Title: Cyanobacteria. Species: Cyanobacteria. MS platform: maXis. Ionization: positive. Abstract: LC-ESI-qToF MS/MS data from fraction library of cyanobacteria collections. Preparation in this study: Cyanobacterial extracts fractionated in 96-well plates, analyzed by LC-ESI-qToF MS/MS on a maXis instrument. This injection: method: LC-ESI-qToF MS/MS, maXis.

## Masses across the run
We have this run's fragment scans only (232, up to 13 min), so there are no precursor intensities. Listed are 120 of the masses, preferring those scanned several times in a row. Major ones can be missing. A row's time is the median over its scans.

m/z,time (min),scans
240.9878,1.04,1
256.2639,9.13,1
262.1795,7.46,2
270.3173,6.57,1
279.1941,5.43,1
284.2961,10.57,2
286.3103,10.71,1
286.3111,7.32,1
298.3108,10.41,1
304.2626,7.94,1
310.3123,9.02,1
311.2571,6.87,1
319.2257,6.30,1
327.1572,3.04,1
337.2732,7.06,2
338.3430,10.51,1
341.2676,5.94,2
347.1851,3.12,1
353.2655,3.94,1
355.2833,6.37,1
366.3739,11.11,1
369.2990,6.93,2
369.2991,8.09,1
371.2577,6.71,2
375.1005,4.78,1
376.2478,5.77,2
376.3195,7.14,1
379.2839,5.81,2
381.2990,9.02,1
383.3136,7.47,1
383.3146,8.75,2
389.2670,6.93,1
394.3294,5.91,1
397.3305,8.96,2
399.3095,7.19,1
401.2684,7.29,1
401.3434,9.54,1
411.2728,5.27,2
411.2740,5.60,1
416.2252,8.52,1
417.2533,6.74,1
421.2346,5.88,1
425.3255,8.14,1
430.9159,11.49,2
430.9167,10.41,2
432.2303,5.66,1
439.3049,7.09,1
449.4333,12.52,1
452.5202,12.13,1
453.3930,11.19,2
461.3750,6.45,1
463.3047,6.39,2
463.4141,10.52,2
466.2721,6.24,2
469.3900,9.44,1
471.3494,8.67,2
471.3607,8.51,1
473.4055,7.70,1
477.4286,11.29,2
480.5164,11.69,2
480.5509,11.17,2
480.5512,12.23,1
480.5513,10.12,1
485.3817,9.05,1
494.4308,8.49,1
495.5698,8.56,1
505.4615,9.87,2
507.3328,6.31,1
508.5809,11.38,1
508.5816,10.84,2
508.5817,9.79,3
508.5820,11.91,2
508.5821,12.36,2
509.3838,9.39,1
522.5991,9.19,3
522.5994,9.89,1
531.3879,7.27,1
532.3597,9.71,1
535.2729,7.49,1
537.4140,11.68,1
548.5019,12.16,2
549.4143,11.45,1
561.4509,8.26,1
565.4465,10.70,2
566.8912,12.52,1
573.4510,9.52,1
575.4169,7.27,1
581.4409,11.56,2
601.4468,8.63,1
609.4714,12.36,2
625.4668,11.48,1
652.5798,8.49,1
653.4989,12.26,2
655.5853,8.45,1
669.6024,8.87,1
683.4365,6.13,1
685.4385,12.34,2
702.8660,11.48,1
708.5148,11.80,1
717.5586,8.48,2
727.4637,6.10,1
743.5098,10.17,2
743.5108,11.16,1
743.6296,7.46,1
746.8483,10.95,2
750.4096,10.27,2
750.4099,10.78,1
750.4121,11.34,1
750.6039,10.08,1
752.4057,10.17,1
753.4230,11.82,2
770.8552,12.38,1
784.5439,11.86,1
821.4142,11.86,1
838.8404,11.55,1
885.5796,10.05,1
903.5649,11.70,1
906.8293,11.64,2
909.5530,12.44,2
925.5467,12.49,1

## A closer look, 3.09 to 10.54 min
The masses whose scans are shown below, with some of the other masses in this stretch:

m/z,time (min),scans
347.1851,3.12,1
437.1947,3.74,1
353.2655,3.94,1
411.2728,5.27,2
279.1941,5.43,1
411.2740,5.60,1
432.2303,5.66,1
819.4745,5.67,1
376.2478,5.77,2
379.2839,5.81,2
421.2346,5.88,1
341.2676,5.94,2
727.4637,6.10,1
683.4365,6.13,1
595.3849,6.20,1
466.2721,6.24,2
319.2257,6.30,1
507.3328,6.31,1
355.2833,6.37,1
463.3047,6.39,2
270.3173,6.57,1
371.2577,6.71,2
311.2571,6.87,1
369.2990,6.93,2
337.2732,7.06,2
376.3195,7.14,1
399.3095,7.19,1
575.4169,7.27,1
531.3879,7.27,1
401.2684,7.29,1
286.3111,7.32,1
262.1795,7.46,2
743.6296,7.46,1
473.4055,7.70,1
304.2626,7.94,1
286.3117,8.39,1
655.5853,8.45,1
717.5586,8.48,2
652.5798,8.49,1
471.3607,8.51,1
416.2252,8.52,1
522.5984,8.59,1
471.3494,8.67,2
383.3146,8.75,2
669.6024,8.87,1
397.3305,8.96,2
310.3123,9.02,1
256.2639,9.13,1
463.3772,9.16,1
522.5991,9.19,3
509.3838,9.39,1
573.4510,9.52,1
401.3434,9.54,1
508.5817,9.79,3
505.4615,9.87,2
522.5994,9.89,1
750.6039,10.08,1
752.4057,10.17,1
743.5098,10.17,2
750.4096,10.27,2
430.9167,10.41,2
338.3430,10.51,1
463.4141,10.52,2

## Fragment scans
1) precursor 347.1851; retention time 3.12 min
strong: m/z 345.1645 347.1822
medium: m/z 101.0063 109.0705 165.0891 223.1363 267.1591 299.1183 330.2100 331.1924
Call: Ion formula probably C20H27O5+. This scan alone may not settle the call.

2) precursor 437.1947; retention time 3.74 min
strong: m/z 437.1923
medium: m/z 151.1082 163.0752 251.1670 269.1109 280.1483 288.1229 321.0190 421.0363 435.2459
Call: Ion formula probably C24H30NaO6+. Another ion of the same compound would help confirm this.

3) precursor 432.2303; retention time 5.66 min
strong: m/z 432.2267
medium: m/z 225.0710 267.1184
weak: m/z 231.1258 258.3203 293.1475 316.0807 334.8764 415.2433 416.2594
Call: Ion formula probably C23H36ClNNaO3+. Another ion of the same compound would help confirm this.

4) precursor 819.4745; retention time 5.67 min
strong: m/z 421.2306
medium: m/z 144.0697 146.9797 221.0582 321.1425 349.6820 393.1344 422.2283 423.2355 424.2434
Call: Ion formula probably C36H78NaO14P2+. This scan alone may not settle the call.

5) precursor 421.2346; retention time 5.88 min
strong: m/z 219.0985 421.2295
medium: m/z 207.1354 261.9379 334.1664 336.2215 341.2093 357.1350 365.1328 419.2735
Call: Ion formula probably C18H39NaO7P+. This scan alone may not settle the call.

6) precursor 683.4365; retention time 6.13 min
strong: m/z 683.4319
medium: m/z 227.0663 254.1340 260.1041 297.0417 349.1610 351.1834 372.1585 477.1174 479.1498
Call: Ion formula probably C35H64NaO11+. Another ion of the same compound would help confirm this.

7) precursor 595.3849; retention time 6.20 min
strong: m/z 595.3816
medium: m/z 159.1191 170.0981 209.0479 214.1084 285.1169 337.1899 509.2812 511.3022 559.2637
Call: Ion formula probably C31H56NaO9+. Another ion of the same compound would help confirm this.

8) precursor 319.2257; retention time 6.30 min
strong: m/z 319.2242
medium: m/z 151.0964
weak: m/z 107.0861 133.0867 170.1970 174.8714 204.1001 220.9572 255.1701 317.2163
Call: The ion is C20H31O3+. This scan alone may not settle the call.

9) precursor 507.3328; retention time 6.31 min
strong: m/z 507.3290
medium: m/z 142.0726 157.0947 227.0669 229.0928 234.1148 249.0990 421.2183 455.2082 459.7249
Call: Ion formula probably C29H47O7+. This scan alone may not settle the call.

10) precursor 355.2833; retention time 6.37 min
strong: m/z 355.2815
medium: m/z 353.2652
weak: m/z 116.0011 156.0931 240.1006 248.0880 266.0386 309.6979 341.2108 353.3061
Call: Ion formula probably C21H39O4+. This scan alone may not settle the call.

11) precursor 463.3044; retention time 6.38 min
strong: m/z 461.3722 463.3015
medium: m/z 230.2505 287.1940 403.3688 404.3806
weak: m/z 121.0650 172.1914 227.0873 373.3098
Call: The ion is C25H44NaO6+. Another ion of the same compound would help confirm this.

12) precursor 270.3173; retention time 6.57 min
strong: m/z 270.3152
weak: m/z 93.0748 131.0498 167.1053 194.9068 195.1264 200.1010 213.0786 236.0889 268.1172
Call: Ion formula probably C18H40N+. This scan alone may not settle the call.

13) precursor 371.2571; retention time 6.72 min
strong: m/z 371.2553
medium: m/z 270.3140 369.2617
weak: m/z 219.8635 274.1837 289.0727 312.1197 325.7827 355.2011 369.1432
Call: Ion formula probably C19H40KO4+. Another ion of the same compound would help confirm this.

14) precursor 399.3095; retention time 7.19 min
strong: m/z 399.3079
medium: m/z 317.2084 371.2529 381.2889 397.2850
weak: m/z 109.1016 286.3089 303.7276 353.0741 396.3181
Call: Ion formula probably C21H44NaO5+. Another ion of the same compound would help confirm this.

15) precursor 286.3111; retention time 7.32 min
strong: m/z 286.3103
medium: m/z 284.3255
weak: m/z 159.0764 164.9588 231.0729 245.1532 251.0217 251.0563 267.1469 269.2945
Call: Ion formula probably C18H40NO+. This scan alone may not settle the call.

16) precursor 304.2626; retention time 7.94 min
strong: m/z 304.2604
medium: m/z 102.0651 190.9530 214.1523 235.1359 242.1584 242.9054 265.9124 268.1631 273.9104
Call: The ion is C18H35NNaO+. Another ion of the same compound would help confirm this.

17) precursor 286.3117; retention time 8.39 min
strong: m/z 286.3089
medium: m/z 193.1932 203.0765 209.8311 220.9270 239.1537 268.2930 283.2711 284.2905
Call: Ion formula probably C18H40NO+. This scan alone may not settle the call.

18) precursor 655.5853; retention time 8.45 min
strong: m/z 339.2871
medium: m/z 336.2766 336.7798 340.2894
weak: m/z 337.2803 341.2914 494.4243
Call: Ion formula probably C38H80NaO6+. This scan alone may not settle the call.

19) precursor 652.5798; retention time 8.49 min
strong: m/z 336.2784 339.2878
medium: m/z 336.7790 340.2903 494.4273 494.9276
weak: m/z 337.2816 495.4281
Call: C40H78NO5+; most likely C40H74O5 as [M+NH4]+. No structure assigned.
Fragment ions:
- 339.2878 C21H39O3+

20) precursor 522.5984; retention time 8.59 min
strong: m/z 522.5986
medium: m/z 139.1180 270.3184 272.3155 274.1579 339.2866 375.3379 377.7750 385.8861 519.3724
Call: Ion formula probably C36H76N+.

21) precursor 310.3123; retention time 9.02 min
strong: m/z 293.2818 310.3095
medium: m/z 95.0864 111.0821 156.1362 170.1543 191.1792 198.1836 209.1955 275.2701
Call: Ion formula probably C20H40NO+. This scan alone may not settle the call.

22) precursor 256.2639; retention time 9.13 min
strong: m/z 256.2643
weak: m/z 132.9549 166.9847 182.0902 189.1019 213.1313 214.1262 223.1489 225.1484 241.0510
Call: The ion is C16H34NO+. This scan alone may not settle the call.

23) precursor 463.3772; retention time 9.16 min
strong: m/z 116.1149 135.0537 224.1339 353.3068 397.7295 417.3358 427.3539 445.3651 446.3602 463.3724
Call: Ion formula probably C29H51O4+. Some main peaks are unassigned, so the spectrum may be mixed.

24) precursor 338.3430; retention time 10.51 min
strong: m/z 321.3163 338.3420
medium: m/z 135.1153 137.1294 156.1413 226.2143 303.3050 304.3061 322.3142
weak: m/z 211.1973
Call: The ion is C22H44NO+.
Fragment ions:
- 338.3420 C22H44NO+ precursor
- 321.3163 C22H41O+ loss of NH3
- 303.3050 C22H39+ loss of H2O + NH3
- 226.2143 C14H28NO+
- 135.1153 C10H15+

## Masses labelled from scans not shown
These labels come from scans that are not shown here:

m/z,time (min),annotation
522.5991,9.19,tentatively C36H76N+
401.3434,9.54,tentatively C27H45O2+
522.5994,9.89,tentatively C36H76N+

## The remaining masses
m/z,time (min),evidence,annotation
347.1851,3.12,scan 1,tentatively C20H27O5+
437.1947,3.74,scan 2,tentatively C24H30NaO6+
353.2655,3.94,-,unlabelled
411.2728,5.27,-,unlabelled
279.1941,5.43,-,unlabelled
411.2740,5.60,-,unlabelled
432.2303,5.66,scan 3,tentatively C23H36ClNNaO3+
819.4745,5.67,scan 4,tentatively C36H78NaO14P2+
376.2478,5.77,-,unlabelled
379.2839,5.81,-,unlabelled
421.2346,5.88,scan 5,tentatively C18H39NaO7P+
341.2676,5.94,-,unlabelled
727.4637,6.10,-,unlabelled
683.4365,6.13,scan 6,tentatively C35H64NaO11+
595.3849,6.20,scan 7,tentatively C31H56NaO9+
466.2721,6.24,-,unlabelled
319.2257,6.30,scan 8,probably C20H31O3+
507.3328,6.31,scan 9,tentatively C29H47O7+
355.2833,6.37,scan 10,tentatively C21H39O4+
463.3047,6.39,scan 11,probably C25H44NaO6+
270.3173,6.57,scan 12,tentatively C18H40N+
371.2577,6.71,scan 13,tentatively C19H40KO4+
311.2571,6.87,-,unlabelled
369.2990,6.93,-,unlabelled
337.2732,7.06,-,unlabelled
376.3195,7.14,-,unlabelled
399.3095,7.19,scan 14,tentatively C21H44NaO5+
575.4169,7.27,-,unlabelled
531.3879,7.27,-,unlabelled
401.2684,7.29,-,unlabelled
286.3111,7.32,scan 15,tentatively C18H40NO+
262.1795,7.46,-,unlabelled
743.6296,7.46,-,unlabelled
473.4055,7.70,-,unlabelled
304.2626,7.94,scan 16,probably C18H35NNaO+
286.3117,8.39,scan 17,tentatively C18H40NO+
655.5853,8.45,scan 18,tentatively C38H80NaO6+
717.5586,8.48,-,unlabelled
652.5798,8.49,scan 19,probably C40H74O5 [M+NH4]+
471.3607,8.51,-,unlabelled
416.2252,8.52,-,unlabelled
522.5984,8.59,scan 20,tentatively C36H76N+
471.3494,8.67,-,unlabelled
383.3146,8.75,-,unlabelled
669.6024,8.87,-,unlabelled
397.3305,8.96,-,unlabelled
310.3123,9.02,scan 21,tentatively C20H40NO+
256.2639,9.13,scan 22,probably C16H34NO+
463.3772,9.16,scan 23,tentatively C29H51O4+ (the spectrum may be mixed)
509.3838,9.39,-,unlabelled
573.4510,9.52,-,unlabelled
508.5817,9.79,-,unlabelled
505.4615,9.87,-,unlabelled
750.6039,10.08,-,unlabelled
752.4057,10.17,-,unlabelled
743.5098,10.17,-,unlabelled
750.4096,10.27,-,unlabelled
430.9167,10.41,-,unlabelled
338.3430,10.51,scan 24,C22H44NO+
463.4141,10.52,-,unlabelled